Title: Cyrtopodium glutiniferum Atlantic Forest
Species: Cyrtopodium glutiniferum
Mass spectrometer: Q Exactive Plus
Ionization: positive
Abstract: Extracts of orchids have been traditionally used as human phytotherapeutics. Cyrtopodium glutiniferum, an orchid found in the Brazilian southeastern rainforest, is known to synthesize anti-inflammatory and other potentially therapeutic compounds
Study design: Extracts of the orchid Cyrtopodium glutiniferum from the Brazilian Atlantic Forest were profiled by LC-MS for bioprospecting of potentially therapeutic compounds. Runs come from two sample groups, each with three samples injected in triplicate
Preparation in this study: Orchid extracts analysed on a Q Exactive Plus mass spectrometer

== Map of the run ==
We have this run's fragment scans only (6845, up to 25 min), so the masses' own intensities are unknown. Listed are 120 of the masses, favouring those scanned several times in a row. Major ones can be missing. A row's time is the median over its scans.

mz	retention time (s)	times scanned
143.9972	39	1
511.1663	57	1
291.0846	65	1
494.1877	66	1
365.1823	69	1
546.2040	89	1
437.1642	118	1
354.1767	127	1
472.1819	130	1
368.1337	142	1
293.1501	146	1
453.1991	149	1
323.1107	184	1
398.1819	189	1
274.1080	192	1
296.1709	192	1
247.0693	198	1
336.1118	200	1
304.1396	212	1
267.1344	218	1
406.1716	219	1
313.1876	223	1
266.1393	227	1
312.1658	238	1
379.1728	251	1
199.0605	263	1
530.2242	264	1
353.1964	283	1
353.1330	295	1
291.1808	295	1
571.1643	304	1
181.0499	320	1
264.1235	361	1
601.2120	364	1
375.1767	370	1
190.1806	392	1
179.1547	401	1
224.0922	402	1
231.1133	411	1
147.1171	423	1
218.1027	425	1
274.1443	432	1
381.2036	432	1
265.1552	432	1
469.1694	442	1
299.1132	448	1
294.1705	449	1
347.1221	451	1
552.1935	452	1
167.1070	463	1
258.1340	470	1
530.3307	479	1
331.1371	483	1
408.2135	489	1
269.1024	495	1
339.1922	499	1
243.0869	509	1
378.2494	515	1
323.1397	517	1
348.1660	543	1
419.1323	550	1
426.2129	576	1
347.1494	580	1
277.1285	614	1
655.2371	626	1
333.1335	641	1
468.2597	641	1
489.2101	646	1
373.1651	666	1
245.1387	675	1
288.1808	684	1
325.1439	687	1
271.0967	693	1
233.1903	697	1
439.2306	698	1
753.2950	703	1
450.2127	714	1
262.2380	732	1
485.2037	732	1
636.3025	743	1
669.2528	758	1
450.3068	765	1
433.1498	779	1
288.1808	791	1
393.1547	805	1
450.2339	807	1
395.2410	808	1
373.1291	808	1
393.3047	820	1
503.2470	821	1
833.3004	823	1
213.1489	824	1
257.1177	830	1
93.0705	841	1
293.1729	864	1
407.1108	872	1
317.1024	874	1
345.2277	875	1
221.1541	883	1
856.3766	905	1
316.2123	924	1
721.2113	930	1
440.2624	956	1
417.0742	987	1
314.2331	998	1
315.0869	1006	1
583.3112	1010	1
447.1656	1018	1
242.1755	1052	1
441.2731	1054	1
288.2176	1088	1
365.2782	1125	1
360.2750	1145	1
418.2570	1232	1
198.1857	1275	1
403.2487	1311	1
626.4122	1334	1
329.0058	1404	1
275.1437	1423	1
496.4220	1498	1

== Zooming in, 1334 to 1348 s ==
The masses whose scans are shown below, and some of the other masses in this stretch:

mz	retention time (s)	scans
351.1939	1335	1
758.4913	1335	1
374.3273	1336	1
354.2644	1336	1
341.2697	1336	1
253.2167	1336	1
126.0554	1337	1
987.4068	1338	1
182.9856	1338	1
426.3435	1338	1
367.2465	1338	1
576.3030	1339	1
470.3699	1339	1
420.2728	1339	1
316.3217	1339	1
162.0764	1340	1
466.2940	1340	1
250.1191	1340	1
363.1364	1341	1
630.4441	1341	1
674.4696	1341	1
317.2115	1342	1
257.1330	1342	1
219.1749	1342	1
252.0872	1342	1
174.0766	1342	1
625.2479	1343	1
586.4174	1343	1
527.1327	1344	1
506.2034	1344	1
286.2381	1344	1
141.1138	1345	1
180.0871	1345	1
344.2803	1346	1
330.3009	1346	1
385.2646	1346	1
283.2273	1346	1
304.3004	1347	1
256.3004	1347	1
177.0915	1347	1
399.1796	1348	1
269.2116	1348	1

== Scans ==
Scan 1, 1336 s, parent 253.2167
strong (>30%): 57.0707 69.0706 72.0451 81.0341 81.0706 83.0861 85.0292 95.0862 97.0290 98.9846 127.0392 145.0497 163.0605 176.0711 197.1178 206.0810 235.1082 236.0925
Small ions: 97.0290 C5H5O2+, 95.0862 C7H11+, 85.0292 C4H5O2+, 83.0861 C6H11+, 81.0706 C6H9+, 81.0341 C5H5O+, 69.0706 C5H9+, 57.0707 C4H9+. No formula scored well. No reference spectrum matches.

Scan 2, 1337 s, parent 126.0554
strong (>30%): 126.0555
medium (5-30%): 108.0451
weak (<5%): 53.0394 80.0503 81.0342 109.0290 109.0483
The ion is C6H8NO2+. May be an in-source fragment.
Peaks: 53.0394 = C4H5+; 80.0503 = C5H6N+; 81.0342 = C5H5O+; 108.0451 = C6H6NO+; 109.0290 = C6H5O2+; 126.0555 = precursor

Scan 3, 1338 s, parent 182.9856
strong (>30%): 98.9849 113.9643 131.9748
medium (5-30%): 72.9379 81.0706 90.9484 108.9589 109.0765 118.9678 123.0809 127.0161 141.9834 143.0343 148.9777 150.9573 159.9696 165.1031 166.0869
Reads as inorganic or metal-containing ion.

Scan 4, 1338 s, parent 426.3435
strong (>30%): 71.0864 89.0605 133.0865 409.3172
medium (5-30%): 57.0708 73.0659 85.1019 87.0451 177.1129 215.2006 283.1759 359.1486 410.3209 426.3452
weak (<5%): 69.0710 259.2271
Tentatively CCCCCCCCCOCCOCCOCCOCCOCCOCCO (C21H44O7, [M+NH4]+).
Ranked candidates for C21H44O7 [M+NH4]+: CCCCCCCCCOCCOCCOCCOCCOCCOCCO, p=61%; none of these, p=39%
Peaks: 57.0708 = C4H9+; 69.0710 = C5H9+; 71.0864 = C5H11+; 73.0659 = C4H9O+; 85.1019 = C6H13+; 87.0451 = C4H7O2+; 89.0605 = C4H9O2+; 133.0865 = C6H13O3+; 177.1129 = C8H17O4+; 283.1759 = C12H27O7+; 409.3172 = C21H45O7+; 426.3452 = precursor

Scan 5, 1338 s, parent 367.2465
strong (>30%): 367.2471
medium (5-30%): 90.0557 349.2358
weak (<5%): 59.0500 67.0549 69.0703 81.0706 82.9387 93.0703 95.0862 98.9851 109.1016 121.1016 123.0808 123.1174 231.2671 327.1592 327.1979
[M+Na]+ of C19H36O5; a weak lead is bempedoic acid, CC(C)(CCCCCC(O)CCCCCC(C)(C)C(=O)O)C(=O)O or something close to it.
Peaks: 59.0500 = C3H7O+; 67.0549 = C5H7+; 69.0703 = C5H9+; 81.0706 = C6H9+; 93.0703 = C7H9+; 95.0862 = C7H11+; 109.1016 = C8H13+; 121.1016 = C9H13+; 123.0808 = C8H11O+; 123.1174 = C9H15+; 349.2358 = C19H34NaO4+; 367.2471 = precursor

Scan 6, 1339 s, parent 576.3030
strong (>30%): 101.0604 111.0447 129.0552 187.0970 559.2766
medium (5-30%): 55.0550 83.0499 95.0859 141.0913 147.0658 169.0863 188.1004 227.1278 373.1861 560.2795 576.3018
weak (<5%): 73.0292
C27H46NO12+; most likely C27H42O12 as [M+NH4]+. No structure assigned.
Peaks: 55.0550 = C4H7+; 73.0292 = C3H5O2+; 83.0499 = C5H7O+; 95.0859 = C7H11+; 101.0604 = C5H9O2+; 111.0447 = C6H7O2+; 129.0552 = C6H9O3+; 141.0913 = C8H13O2+; 147.0658 = C6H11O4+; 169.0863 = C9H13O3+; 187.0970 = C9H15O4+; 559.2766 = C27H43O12+; 576.3018 = precursor

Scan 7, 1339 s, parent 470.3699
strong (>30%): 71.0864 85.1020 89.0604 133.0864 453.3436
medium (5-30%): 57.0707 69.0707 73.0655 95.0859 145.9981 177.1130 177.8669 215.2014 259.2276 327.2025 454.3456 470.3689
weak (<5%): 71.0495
[M+NH4]+ of C23H48O8; a weak lead is CCCCCCCCCOCCOCCOCCOCCOCCOCCOCCO or something close to it.
Ranked candidates for C23H48O8 [M+NH4]+: CCCCCCCCCOCCOCCOCCOCCOCCOCCOCCO, p=39%; none of these, p=61%
Peaks: 57.0707 = C4H9+; 69.0707 = C5H9+; 71.0495 = C4H7O+; 71.0864 = C5H11+; 73.0655 = C4H9O+; 85.1020 = C6H13+; 89.0604 = C4H9O2+; 95.0859 = C7H11+; 133.0864 = C6H13O3+; 177.1130 = C8H17O4+; 215.2014 = C13H27O2+; 327.2025 = C14H31O8+; 453.3436 = C23H49O8+; 470.3689 = precursor

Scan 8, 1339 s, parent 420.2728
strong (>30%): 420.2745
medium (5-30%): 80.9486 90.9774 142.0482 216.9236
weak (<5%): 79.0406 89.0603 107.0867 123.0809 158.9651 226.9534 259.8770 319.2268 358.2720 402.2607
C22H39NNaO5+; most likely C22H39NO5 as [M+Na]+. No structure assigned.

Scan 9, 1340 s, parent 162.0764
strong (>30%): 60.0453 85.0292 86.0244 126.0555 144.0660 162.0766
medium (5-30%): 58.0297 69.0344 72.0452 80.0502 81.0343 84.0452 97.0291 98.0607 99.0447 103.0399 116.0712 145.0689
The ion is C6H12NO4+.
Ranked candidates: 2-amino-3,4,5,6-tetrahydroxyhexanal, NC(C=O)C(O)C(O)C(O)CO as [M+H-H2O]+, p=11%; Glucosamine, NC1C(O)OC(CO)C(O)C1O as [M+H-H2O]+, p=5%; 3-amino-2,3-dideoxy-scyllo-inosose, NC1CC(=O)C(O)C(O)C1O as [M+H]+, p=3%; none of these, p=81%
Peaks: 58.0297 = C2H4NO+; 60.0453 = C2H6NO+; 69.0344 = C4H5O+; 72.0452 = C3H6NO+; 80.0502 = C5H6N+; 81.0343 = C5H5O+; 84.0452 = C4H6NO+; 85.0292 = C4H5O2+; 86.0244 = C3H4NO2+; 97.0291 = C5H5O2+; 98.0607 = C5H8NO+; 99.0447 = C5H7O2+; 103.0399 = C4H7O3+; 116.0712 = C5H10NO2+; 126.0555 = C6H8NO2+; 144.0660 = C6H10NO3+; 162.0766 = precursor

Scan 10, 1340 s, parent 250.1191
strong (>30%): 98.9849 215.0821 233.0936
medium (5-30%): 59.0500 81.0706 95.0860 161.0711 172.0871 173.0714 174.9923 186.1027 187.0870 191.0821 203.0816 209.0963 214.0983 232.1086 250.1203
Tentative composition C12H16N3O3+.
Peaks: 59.0500 = C3H7O+; 81.0706 = C6H9+; 95.0860 = C7H11+; 161.0711 = C9H9N2O+; 172.0871 = C10H10N3+; 173.0714 = C10H9N2O+; 186.1027 = C11H12N3+; 187.0870 = C11H11N2O+; 191.0821 = C10H11N2O2+; 203.0816 = C11H11N2O2+; 214.0983 = C12H12N3O+; 215.0821 = C12H11N2O2+; 232.1086 = C12H14N3O2+; 233.0936 = C12H13N2O3+; 250.1203 = precursor

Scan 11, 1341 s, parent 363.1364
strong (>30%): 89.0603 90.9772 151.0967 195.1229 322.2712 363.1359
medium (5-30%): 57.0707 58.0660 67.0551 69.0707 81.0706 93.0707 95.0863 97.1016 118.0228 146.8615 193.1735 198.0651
Small ions: 97.1016 C7H13+, 95.0863 C7H11+, 93.0707 C7H9+, 89.0603 C4H9O2+, 81.0706 C6H9+, 69.0707 C5H9+, 67.0551 C5H7+, 57.0707 C4H9+. No formula scored well. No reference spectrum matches.

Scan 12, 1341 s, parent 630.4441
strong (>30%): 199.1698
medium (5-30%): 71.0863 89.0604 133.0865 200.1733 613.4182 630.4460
[M+NH4]+ of C30H60O12, probably CCCCCCCCCC(=O)OCCOCCOCCOCCOCCOCCOCCOCCOCCOCCO.
Ranked candidates for C30H60O12 [M+NH4]+: CCCCCCCCCC(=O)OCCOCCOCCOCCOCCOCCOCCOCCOCCOCCO, p=74%; none of these, p=26%
Peaks: 71.0863 = C5H11+ from *CCCCC; 89.0604 = C4H9O2+ from *CCOCCO; 133.0865 = C6H13O3+ from *CCOCCOCCO; 199.1698 = C12H23O2+ from *CCOC(=O)CCCCCCCCC; 613.4182 = C30H61O12+; 630.4460 = precursor

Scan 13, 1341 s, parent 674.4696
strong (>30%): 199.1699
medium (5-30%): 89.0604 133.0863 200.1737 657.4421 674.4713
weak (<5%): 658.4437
[M+NH4]+ of C32H64O13, probably CCCCCCCCCC(=O)OCCOCCOCCOCCOCCOCCOCCOCCOCCOCCOCCO. Class: Fatty Acyls.
Ranked candidates for C32H64O13 [M+NH4]+: CCCCCCCCCC(=O)OCCOCCOCCOCCOCCOCCOCCOCCOCCOCCOCCO, p=76%; none of these, p=24%
Peaks: 89.0604 = C4H9O2+ from *CCOCCO; 133.0863 = C6H13O3+ from *CCOCCOCCO; 199.1699 = C12H23O2+ from *CCOC(=O)CCCCCCCCC; 674.4713 = precursor

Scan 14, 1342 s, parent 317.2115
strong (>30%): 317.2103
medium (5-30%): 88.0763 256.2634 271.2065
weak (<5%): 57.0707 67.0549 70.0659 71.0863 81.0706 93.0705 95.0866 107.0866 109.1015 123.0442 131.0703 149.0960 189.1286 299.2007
Mass differences fit CH2O2 to 271.2065. Small ions: 123.0442 C7H7O2+, 109.1015 C8H13+, 107.0866 C8H11+, 93.0705 C7H9+, 88.0763 C4H10NO+, 81.0706 C6H9+, 71.0863 C5H11+, 70.0659 C4H8N+, 67.0549 C5H7+, 57.0707 C4H9+. No formula scored well. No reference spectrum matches.

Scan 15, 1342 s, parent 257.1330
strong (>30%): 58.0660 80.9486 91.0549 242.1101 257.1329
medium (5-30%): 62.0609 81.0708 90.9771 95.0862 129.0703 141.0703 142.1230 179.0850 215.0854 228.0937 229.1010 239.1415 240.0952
The ion is C20H17+.

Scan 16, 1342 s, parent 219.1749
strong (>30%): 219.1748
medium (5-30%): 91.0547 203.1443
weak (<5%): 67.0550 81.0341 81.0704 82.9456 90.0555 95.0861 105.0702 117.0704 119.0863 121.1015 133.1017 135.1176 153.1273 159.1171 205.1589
The ion is C15H23O+.
Peaks: 67.0550 = C5H7+; 81.0341 = C5H5O+; 81.0704 = C6H9+; 91.0547 = C7H7+; 95.0861 = C7H11+; 105.0702 = C8H9+; 117.0704 = C9H9+; 119.0863 = C9H11+; 121.1015 = C9H13+; 133.1017 = C10H13+; 135.1176 = C10H15+; 153.1273 = C10H17O+; 159.1171 = C12H15+; 203.1443 = C14H19O+; 205.1589 = C14H21O+; 219.1748 = precursor

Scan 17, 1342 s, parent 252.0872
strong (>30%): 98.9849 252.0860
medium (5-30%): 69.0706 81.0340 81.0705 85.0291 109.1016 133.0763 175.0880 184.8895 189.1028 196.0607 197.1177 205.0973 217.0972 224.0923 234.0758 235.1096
Tentative composition C12H14NO5+. The call may need more than this one scan. Some main peaks are unassigned, so the spectrum may be mixed.

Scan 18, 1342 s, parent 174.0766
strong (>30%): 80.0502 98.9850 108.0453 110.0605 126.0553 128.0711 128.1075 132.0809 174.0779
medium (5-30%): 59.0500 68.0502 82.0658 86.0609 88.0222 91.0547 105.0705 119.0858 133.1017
Tentative composition C7H12NO4+.
Peaks: 59.0500 = C3H7O+; 68.0502 = C4H6N+; 80.0502 = C5H6N+; 82.0658 = C5H8N+; 86.0609 = C4H8NO+; 108.0453 = C6H6NO+; 110.0605 = C6H8NO+; 126.0553 = C6H8NO2+; 128.0711 = C6H10NO2+; 174.0779 = precursor

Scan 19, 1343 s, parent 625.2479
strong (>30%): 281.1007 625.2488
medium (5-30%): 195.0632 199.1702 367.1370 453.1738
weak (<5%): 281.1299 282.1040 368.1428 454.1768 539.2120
Tentatively CC1CC(=O)OC(C)CC(=O)OC(C)CC(=O)OC(C)CC(=O)OC(C)CC(=O)OC(C)CC(=O)OC(C)CC(=O)O1 (C28H42O14, [M+Na]+).
Ranked candidates for C28H42O14 [M+Na]+: CC1CC(=O)OC(C)CC(=O)OC(C)CC(=O)OC(C)CC(=O)OC(C)CC(=O)OC(C)CC(=O)OC(C)CC(=O)O1, p=58%; CCC1OC(=O)C(CC)OC(=O)C(CC)OC(=O)C(CC)OC(=O)C(CC)OC(=O)C(CC)OC(=O)C(CC)OC1=O, p=6%; none of these, p=36%
Peaks: 195.0632 = C8H12NaO4+; 199.1702 = C12H23O2+; 281.1007 = C12H18NaO6+; 539.2120 = C24H36NaO12+; 625.2488 = precursor

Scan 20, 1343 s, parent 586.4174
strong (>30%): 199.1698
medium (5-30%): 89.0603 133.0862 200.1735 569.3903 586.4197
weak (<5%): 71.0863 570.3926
[M+NH4]+ of C28H56O11, probably CCCCCCCCCC(=O)OCCOCCOCCOCCOCCOCCOCCOCCOCCO.
Ranked candidates for C28H56O11 [M+NH4]+: CCCCCCCCCC(=O)OCCOCCOCCOCCOCCOCCOCCOCCOCCO, p=71%; none of these, p=29%
Peaks: 71.0863 = C5H11+ from *CCCCC; 89.0603 = C4H9O2+ from *CCOCCO; 133.0862 = C6H13O3+ from *CCOCCOCCO; 199.1698 = C12H23O2+ from *CCOC(=O)CCCCCCCCC; 586.4197 = precursor

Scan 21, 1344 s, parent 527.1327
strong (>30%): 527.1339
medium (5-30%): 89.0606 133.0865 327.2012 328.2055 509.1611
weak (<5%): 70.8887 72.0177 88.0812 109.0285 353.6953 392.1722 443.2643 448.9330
The ion is C25H28KO10+. This ion alone may not settle the call.

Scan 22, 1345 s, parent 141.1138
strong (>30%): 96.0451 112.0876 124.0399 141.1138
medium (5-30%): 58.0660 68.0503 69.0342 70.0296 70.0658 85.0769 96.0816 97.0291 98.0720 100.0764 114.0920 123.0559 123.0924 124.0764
C6H13N4+; most likely C6H12N4 as [M+H]+. No structure assigned.

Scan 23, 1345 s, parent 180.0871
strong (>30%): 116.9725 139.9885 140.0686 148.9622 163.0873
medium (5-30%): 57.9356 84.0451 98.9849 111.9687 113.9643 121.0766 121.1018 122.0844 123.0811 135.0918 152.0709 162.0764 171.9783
C6H14NO5+; most likely C6H13NO5 as [M+H]+. No structure assigned. Some main peaks are unassigned, so the spectrum may be mixed.

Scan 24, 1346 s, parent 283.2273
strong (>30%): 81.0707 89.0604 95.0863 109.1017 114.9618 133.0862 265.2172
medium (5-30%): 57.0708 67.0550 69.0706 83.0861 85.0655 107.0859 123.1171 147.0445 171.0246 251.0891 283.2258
C17H31O3+; most likely C17H30O3 as [M+H]+. No structure assigned.
Peaks: 57.0708 = C4H9+; 67.0550 = C5H7+; 69.0706 = C5H9+; 81.0707 = C6H9+; 83.0861 = C6H11+; 85.0655 = C5H9O+; 95.0863 = C7H11+; 107.0859 = C8H11+; 109.1017 = C8H13+; 123.1171 = C9H15+; 265.2172 = C17H29O2+; 283.2258 = precursor

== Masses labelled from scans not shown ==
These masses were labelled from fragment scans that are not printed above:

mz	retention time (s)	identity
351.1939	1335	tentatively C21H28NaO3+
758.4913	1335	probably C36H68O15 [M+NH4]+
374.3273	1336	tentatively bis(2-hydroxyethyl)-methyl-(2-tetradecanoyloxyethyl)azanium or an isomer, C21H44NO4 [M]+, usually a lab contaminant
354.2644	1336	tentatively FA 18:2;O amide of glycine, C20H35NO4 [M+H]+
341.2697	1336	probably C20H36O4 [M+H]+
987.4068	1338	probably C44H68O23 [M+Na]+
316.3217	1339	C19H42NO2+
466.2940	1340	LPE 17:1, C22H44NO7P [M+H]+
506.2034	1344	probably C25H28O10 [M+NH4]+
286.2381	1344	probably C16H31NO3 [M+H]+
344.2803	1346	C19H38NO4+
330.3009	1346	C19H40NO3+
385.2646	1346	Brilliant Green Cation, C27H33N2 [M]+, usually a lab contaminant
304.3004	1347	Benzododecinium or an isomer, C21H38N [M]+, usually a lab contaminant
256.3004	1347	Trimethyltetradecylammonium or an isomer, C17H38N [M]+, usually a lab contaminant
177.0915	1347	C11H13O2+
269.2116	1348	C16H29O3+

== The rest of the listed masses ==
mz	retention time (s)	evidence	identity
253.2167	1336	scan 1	unknown
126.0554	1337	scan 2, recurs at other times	C6H8NO2+ (perhaps background, or a peak's tail)
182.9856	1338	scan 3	probably an inorganic or metal-containing ion
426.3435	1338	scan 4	tentatively CCCCCCCCCOCCOCCOCCOCCOCCOCCO, C21H44O7 [M+NH4]+, usually a lab contaminant
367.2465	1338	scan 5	tentatively bempedoic acid or an isomer, C19H36O5 [M+Na]+
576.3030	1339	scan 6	probably C27H42O12 [M+NH4]+
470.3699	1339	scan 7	tentatively CCCCCCCCCOCCOCCOCCOCCOCCOCCOCCO or an isomer, C23H48O8 [M+NH4]+, usually a lab contaminant
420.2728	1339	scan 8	probably C22H39NO5 [M+Na]+
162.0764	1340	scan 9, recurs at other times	C6H12NO4+ (perhaps background, or a peak's tail)
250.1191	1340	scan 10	tentatively C12H16N3O3+
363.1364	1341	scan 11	unknown
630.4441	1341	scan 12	likely CCCCCCCCCC(=O)OCCOCCOCCOCCOCCOCCOCCOCCOCCOCCO, C30H60O12 [M+NH4]+, usually a lab contaminant
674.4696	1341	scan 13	likely CCCCCCCCCC(=O)OCCOCCOCCOCCOCCOCCOCCOCCOCCOCCOCCO, C32H64O13 [M+NH4]+, usually a lab contaminant
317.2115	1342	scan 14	unknown
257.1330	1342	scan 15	probably C20H17+
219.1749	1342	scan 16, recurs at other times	C15H23O+ (perhaps background, or a peak's tail)
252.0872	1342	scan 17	tentatively C12H14NO5+ (the spectrum may be mixed)
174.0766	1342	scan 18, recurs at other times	tentatively C7H12NO4+ (perhaps background, or a peak's tail)
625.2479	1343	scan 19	tentatively CC1CC(=O)OC(C)CC(=O)OC(C)CC(=O)OC(C)CC(=O)OC(C)CC(=O)OC(C)CC(=O)OC(C)CC(=O)O1, C28H42O14 [M+Na]+, usually a lab contaminant
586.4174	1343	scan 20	likely CCCCCCCCCC(=O)OCCOCCOCCOCCOCCOCCOCCOCCOCCO, C28H56O11 [M+NH4]+, usually a lab contaminant
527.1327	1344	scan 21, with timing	probably [M+K]+ of the molecule that gives 506.2034 (C25H28O10)
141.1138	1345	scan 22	probably C6H12N4 [M+H]+
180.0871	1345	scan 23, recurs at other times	probably C6H13NO5 [M+H]+ (the spectrum may be mixed) (perhaps background, or a peak's tail)
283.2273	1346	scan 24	probably C17H30O3 [M+H]+
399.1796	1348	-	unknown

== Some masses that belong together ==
- At 1344 s, 2 masses probably come from one molecule, C25H28O10: 506.2034 [M+NH4]+ and 527.1327 [M+K]+.